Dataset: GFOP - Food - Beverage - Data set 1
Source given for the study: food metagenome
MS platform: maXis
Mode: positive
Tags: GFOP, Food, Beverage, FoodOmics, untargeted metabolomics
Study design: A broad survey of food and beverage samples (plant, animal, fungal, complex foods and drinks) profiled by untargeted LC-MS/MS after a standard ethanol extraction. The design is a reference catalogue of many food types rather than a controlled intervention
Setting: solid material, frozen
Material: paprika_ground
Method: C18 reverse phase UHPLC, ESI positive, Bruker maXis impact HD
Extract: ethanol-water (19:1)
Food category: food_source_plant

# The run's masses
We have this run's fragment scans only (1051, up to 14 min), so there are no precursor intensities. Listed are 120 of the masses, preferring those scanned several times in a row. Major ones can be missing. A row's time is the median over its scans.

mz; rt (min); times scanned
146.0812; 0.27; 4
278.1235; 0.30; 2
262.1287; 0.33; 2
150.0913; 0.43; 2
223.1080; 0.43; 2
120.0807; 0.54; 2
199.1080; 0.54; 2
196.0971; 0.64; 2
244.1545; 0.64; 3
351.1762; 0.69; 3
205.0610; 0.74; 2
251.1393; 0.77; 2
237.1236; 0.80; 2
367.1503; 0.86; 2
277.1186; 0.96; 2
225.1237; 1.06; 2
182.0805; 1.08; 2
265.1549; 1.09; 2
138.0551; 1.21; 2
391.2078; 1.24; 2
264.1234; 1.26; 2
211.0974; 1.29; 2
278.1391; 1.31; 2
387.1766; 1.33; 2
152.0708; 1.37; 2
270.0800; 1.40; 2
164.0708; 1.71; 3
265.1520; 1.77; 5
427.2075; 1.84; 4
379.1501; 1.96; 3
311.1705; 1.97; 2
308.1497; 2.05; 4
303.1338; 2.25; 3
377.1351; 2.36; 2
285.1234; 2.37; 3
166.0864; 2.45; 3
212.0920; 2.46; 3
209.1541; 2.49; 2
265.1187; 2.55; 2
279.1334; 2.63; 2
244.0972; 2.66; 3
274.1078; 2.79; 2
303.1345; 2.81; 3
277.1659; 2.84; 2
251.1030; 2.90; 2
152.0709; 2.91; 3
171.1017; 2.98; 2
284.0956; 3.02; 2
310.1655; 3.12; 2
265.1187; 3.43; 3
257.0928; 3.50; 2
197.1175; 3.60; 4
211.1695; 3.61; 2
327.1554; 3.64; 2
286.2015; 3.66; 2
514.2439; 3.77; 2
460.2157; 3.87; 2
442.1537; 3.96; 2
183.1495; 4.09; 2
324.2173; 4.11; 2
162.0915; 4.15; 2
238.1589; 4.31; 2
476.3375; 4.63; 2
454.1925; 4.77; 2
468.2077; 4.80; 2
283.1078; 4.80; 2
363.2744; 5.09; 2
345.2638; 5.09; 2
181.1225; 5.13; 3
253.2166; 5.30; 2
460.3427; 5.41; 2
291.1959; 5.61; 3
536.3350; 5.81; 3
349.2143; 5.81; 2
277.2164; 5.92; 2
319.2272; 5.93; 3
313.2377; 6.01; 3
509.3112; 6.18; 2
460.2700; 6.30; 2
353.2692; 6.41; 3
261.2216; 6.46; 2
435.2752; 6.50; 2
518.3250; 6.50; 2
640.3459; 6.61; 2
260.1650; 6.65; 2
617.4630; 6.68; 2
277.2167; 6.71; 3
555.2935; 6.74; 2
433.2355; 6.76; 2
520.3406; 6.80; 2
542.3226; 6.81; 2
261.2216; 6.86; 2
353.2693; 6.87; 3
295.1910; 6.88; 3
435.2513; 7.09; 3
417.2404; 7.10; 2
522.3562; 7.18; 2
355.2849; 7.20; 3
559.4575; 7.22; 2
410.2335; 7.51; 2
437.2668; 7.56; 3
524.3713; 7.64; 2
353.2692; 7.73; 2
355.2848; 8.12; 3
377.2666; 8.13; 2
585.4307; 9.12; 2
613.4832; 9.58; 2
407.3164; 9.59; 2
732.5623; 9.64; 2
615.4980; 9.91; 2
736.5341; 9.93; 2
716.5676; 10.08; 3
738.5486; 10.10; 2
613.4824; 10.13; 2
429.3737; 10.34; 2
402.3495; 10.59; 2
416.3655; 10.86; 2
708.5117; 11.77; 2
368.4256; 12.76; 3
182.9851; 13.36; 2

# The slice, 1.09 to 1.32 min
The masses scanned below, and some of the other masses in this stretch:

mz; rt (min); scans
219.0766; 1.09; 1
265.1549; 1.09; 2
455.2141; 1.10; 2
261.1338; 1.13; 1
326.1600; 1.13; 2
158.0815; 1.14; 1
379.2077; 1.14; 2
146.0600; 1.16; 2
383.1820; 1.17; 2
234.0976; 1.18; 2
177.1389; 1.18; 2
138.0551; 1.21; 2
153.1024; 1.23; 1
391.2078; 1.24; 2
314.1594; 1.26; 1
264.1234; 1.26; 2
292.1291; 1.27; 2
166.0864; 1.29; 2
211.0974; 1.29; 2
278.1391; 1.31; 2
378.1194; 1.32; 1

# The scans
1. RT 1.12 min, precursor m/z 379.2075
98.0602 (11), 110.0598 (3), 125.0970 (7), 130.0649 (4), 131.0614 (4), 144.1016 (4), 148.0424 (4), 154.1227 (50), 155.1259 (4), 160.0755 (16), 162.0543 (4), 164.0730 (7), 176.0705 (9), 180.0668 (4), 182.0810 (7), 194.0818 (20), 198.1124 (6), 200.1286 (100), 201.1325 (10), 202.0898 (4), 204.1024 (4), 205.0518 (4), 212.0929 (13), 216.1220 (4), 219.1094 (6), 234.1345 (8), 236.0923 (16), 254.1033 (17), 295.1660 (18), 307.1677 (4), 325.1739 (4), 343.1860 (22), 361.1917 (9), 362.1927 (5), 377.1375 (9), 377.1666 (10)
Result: Neutral losses: 2 H2O to 343.1860. By mass alone: 154.1227 C9H16NO+, 98.0602 C5H8NO+. Tentative formulas, best first: C16H31N2O8+, score 0.25. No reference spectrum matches.

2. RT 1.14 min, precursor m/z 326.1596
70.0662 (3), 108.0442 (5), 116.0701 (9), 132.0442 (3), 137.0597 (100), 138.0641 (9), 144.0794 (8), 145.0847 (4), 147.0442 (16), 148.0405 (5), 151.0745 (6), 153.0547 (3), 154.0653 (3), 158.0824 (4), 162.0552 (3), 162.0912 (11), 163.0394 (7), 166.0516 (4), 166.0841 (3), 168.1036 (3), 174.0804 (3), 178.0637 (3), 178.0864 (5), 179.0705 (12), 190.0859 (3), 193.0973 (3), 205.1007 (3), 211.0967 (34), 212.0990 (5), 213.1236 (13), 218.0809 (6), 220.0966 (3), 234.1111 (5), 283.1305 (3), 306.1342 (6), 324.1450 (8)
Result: Ion formula probably C16H24NO6+. (p = 0.53).
Annotated peaks: 211.0967 C11H15O4+ (loss of C5H9NO2); 179.0705 C10H11O3+ (loss of C6H13NO3); 178.0864 C10H12NO2+ (loss of C6H12O4); 163.0394 C9H7O3+ (loss of C7H17NO3); 162.0912 C10H12NO+ (loss of C6H12O5); 151.0745 C9H11O2+ (loss of C7H13NO4); 147.0442 C9H7O2+ (loss of C7H17NO4); 137.0597 C8H9O2+ (loss of C8H15NO4); 116.0701 C5H10NO2+; 108.0442 C6H6NO+

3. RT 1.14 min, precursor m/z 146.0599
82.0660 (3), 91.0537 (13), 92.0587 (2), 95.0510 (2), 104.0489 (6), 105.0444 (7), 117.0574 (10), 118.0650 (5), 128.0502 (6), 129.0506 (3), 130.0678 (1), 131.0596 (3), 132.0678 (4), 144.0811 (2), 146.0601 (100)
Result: The ion is C9H8NO+. This scan alone may not settle the call. (p = 0.97).
Annotated peaks: 146.0601 C9H8NO+ precursor; 128.0502 C9H6N+ (loss of H2O); 118.0650 C8H8N+ (loss of CO); 117.0574 C8H7N+•; 104.0489 C7H6N+ (loss of C2H2O); 91.0537 C7H7+ (loss of C2HNO)

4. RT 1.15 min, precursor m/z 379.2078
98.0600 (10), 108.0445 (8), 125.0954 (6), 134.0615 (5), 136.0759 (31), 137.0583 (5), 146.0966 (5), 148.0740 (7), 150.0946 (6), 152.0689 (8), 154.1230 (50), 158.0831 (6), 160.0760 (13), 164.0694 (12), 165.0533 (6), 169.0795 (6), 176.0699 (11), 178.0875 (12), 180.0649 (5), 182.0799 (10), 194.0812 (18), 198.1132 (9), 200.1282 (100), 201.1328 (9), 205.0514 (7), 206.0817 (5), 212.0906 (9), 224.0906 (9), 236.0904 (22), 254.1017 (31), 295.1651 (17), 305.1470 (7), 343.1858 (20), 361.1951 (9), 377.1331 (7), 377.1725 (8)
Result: Neutral losses: 2 H2O to 343.1858. By mass alone: 154.1230 C9H16NO+, 146.0966 C10H12N+, 136.0759 C8H10NO+, 108.0445 C6H6NO+, 98.0600 C5H8NO+. No confident formula. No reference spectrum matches.

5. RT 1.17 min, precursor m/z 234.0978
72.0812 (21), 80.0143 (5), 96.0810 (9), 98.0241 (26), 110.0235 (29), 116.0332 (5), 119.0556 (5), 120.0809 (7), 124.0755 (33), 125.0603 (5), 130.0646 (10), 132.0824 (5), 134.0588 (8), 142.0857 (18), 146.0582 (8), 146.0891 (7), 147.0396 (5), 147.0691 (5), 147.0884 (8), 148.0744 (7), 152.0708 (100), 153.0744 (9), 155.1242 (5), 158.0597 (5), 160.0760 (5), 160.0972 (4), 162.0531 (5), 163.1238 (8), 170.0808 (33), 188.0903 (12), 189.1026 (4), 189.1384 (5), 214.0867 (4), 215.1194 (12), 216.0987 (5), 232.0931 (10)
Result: Tentatively CC(C)C(NC(=O)C(O)CC(=O)O)C(=O)O (C9H15NO6, [M+H]+). (p = 0.64).
Annotated peaks: 170.0808 C8H12NO3+ (loss of CH2O2 + H2O); 160.0972 C7H14NO3+ (loss of C2H2O3); 152.0708 C8H10NO2+; 142.0857 C7H12NO2+ (loss of C2H4O4); 125.0603 C7H9O2+ (loss of C2H7NO4); 124.0755 C7H10NO+ (loss of C2H6O5); 120.0809 C8H10N+; 110.0235 C5H4NO2+; 98.0241 C4H4NO2+ (loss of C5H12O4); 96.0810 C6H10N+ (loss of C3H6O6); 72.0812 C4H10N+ (loss of C5H6O6)
Structure candidates for C9H15NO6 [M+H]+, most likely first: CC(C)C(NC(=O)C(O)CC(=O)O)C(=O)O: 64%; CC(C)C(O)C1(C(=O)O)NC(=O)C(O)C1O: 5%; CC(C)C(NC(=O)CC(O)C(=O)O)C(=O)O: 4%; other: 27%

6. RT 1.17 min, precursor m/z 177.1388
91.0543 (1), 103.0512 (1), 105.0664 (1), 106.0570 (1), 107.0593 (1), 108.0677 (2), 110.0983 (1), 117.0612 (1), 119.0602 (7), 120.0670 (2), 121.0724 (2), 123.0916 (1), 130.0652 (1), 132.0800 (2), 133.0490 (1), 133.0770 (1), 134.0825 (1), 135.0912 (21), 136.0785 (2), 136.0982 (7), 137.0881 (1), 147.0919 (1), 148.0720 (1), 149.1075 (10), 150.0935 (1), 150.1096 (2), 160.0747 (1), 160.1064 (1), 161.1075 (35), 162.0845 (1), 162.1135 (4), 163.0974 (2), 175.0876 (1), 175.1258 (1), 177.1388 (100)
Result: Ion C11H17N2+, likely [M+H]+ of C11H16N2; structure open. (p = 0.76).
Annotated peaks: 177.1388 C11H17N2+ precursor; 161.1075 C10H13N2+ (loss of CH4); 149.1075 C9H13N2+ (loss of C2H4); 135.0912 C8H11N2+ (loss of C3H6); 132.0800 C9H10N+ (loss of C2H7N); 119.0602 C7H7N2+ (loss of C4H10)

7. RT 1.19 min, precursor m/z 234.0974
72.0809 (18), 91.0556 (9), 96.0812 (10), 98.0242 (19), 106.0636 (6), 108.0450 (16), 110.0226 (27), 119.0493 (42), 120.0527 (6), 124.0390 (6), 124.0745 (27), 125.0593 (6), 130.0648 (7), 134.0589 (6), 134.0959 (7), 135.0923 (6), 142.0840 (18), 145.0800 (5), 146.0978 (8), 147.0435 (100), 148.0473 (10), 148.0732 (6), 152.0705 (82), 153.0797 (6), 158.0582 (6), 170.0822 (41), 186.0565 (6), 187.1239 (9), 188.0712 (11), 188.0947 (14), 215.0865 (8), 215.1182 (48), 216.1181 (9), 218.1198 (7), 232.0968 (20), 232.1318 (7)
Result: The ion is C9H16NO6+.

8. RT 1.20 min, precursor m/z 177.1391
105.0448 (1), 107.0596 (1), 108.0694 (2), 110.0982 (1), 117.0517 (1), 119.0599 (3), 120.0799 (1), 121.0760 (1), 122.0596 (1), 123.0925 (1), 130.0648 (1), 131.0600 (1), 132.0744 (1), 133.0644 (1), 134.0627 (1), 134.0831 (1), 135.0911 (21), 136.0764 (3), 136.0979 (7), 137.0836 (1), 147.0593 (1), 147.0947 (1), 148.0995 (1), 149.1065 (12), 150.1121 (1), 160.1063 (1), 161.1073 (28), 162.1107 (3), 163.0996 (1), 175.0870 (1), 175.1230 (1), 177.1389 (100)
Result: Ion C11H17N2+, likely [M+H]+ of C11H16N2; structure open. (p = 0.77).
Annotated peaks: 177.1389 C11H17N2+ precursor; 161.1073 C10H13N2+ (loss of CH4); 149.1065 C9H13N2+ (loss of C2H4); 135.0911 C8H11N2+ (loss of C3H6); 123.0925 C7H11N2+ (loss of C4H6); 121.0760 C7H9N2+ (loss of C4H8); 120.0799 C8H10N+ (loss of C3H7N); 119.0599 C7H7N2+ (loss of C4H10)

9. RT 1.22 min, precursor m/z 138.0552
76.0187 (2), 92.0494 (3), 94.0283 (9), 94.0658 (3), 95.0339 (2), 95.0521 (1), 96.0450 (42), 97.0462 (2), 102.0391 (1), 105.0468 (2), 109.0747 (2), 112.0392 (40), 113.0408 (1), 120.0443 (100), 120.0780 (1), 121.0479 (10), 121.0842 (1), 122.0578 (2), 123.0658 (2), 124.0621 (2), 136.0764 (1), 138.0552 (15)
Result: The ion is C7H8NO2+. (p = 1.00).
Annotated peaks: 138.0552 C7H8NO2+ precursor; 120.0443 C7H6NO+ (loss of H2O); 112.0392 C5H6NO2+ (loss of C2H2); 96.0450 C5H6NO+ (loss of C2H2O); 94.0283 C5H4NO+ (loss of C2H4O)

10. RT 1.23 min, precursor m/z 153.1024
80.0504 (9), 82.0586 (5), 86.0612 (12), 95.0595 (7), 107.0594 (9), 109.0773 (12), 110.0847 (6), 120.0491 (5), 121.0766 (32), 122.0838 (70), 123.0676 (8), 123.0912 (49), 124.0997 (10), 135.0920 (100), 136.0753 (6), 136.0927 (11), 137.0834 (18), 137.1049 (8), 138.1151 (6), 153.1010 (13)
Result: Ion C8H13N2O+, likely [M+H]+ of C8H12N2O; structure open. (p = 0.92).
Annotated peaks: 153.1010 C8H13N2O+ precursor; 137.0834 C8H11NO+•; 136.0753 C8H10NO+ (loss of NH3); 135.0920 C8H11N2+ (loss of H2O); 123.0912 C7H11N2+ (loss of CH2O); 122.0838 C7H10N2+•; 121.0766 C7H9N2+ (loss of CH4O); 95.0595 C5H7N2+ (loss of C3H6O); 80.0504 C5H6N+ (loss of C3H7NO)

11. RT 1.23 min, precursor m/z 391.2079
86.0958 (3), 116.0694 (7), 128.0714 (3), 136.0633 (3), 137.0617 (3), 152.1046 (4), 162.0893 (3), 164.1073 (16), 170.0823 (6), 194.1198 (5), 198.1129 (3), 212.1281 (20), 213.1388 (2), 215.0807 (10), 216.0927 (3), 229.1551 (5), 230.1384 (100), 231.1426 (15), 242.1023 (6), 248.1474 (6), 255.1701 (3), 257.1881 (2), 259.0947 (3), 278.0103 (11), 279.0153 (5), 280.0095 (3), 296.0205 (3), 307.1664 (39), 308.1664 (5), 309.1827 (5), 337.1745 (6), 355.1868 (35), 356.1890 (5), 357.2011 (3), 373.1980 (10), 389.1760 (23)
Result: Ion C17H31N2O8+, likely [M+H]+ of C17H30N2O8; structure open. (p = 0.90).
Annotated peaks: 373.1980 C17H29N2O7+ (loss of H2O); 355.1868 C17H27N2O6+ (loss of 2 H2O); 307.1664 C16H23N2O4+; 242.1023 C11H16NO5+ (loss of C6H15NO3); 230.1384 C11H20NO4+ (loss of C6H11NO4); 229.1551 C11H21N2O3+ (loss of C6H10O5); 215.0807 C12H11N2O2+; 212.1281 C11H18NO3+ (loss of C6H13NO5); 164.1073 C10H14NO+
Structure candidates for C17H30N2O8 [M+H]+, most likely first: CC(C)CC(NCC(=O)C(O)C(O)C(O)CO)C(=O)N1CCCC1C(=O)O (in silico): 17%; CCC(C)C(NCC(=O)C(O)C(O)C(O)CO)C(=O)N1CCCC1C(=O)O (in silico): 3%; other: 80%

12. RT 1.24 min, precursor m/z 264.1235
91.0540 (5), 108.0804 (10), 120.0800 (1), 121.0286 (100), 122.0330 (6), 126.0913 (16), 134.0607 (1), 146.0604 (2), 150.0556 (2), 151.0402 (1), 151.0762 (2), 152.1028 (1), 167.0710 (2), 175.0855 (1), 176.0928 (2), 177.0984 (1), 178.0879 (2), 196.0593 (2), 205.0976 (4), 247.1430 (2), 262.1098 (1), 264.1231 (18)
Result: Ion C14H18NO4+, likely [M+H]+ of C14H17NO4; structure open. (p = 0.78).
Annotated peaks: 264.1231 C14H18NO4+ precursor; 126.0913 C7H12NO+ (loss of C7H6O3); 121.0286 C7H5O2+ (loss of C7H13NO2); 108.0804 C7H10N+ (loss of C7H8O4); 91.0540 C7H7+ (loss of C7H11NO4)

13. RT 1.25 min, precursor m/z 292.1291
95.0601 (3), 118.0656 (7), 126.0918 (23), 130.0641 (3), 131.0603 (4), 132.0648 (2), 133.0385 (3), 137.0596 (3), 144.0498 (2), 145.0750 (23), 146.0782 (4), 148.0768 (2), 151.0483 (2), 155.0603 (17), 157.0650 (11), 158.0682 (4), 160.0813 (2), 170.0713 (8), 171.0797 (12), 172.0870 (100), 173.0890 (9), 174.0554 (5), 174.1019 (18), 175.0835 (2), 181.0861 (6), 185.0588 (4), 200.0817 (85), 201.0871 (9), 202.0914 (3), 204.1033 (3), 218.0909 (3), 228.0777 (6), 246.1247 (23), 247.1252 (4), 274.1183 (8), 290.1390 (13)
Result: Ion C14H18N3O4+, likely [M+H]+ of C14H17N3O4; structure open. (p = 0.93).
Annotated peaks: 274.1183 C14H16N3O3+ (loss of H2O); 246.1247 C13H16N3O2+ (loss of CH2O2); 228.0777 C12H10N3O2+; 200.0817 C11H10N3O+ (loss of C3H8O3); 181.0861 C10H13O3+ (loss of C4H5N3O); 174.1019 C10H12N3+ (loss of C4H6O4); 174.0554 C10H8NO2+ (loss of C4H10N2O2); 172.0870 C10H10N3+ (loss of C4H8O4); 171.0797 C12H11O+ (loss of C2H7N3O3); 170.0713 C10H8N3+ (loss of C4H10O4); 157.0650 C11H9O+ (loss of C3H9N3O3); 155.0603 C10H7N2+ (loss of C4H11NO4); 131.0603 C8H7N2+ (loss of C6H11NO4); 126.0918 C7H12NO+ (loss of C7H6N2O3); 118.0656 C8H8N+ (loss of C6H10N2O4)

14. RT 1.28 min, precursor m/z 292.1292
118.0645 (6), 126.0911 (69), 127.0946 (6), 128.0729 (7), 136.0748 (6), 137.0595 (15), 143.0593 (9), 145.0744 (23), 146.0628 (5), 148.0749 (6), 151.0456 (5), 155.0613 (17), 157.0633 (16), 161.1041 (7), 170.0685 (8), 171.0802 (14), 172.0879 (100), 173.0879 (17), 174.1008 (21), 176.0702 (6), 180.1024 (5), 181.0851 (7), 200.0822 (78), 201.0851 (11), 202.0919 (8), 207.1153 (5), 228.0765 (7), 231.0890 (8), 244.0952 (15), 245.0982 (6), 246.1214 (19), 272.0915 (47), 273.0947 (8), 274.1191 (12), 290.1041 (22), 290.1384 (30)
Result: Ion C14H18N3O4+, likely [M+H]+ of C14H17N3O4; structure open. (p = 0.80).
Annotated peaks: 274.1191 C14H16N3O3+ (loss of H2O); 228.0765 C12H10N3O2+; 200.0822 C11H10N3O+ (loss of C3H8O3); 181.0851 C10H13O3+ (loss of C4H5N3O); 180.1024 C10H14NO2+ (loss of C4H4N2O2); 176.0702 C10H10NO2+ (loss of C4H8N2O2); 172.0879 C10H10N3+ (loss of C4H8O4); 171.0802 C12H11O+ (loss of C2H7N3O3); 157.0633 C9H7N3+•; 155.0613 C10H7N2+ (loss of C4H11NO4); 148.0749 C9H10NO+ (loss of C5H8N2O3); 137.0595 C8H9O2+ (loss of C6H9N3O2); 136.0748 C8H10NO+ (loss of C6H8N2O3); 126.0911 C7H12NO+ (loss of C7H6N2O3); 118.0645 C8H8N+ (loss of C6H10N2O4)
Structure candidates for C14H17N3O4 [M+H]+, most likely first: Semicorrin chiral ligand 1, COC(=O)C1CCC(C(C#N)=C2CCC(C(=O)OC)N2)=N1: 11%; CC1=NC(C(=O)OCC(O)CO)Cc2c1[nH]c1cc[nH]c21 (in silico): 6%; COC(=O)C(NC(C)=O)C(O)c1cc(C)c2[nH]ncc2c1 (in silico): 3%; other: 80%

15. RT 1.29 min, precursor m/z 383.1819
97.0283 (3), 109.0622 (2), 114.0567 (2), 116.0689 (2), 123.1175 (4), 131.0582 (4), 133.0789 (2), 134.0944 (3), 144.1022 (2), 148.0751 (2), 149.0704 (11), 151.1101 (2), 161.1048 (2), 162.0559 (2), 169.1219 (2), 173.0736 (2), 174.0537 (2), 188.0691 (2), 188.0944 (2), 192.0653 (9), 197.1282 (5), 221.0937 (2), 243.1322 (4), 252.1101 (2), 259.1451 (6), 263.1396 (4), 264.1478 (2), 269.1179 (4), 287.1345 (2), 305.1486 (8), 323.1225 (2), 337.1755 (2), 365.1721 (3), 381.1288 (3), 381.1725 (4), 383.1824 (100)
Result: Level 4: C18H26N2O7 | [M+H]+.
Annotated peaks: 383.1824 C18H27N2O7+ precursor; 365.1721 C18H25N2O6+ (loss of H2O); 337.1755 C17H25N2O5+ (loss of CH2O2); 305.1486 C16H21N2O4+ (loss of C2H6O3); 269.1179 C17H17O3+; 264.1478 C14H20N2O3+•; 263.1396 C14H19N2O3+ (loss of C4H8O4); 259.1451 C15H19N2O2+ (loss of C3H8O5); 252.1101 C12H16N2O4+•; 197.1282 C10H17N2O2+ (loss of C8H10O5); 192.0653 C10H10NO3+ (loss of C8H17NO4); 188.0944 C11H12N2O+•; 169.1219 C10H17O2+; 162.0559 C9H8NO2+; 149.0704 C8H9N2O+; 148.0751 C9H10NO+; 144.1022 C7H14NO2+; 123.1175 C9H15+; 97.0283 C5H5O2+

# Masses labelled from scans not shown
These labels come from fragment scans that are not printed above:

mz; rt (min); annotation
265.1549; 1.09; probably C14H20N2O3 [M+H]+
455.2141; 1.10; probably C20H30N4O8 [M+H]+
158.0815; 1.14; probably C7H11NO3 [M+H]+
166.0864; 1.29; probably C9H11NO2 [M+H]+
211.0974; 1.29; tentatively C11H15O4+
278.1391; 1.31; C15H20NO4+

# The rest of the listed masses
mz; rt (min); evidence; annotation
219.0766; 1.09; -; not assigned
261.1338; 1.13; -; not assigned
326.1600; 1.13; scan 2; tentatively C16H24NO6+
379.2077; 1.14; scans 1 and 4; not assigned
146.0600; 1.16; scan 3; probably C9H8NO+
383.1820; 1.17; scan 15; probably C18H26N2O7 [M+H]+
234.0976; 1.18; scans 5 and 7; tentatively CC(C)C(NC(=O)C(O)CC(=O)O)C(=O)O, C9H15NO6 [M+H]+
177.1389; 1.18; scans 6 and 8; probably C11H16N2 [M+H]+
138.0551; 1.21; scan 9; C7H8NO2+
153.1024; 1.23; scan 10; probably C8H12N2O [M+H]+
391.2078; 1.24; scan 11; probably C17H30N2O8 [M+H]+
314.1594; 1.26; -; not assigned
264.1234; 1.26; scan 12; probably C14H17NO4 [M+H]+
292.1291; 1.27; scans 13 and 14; probably C14H17N3O4 [M+H]+
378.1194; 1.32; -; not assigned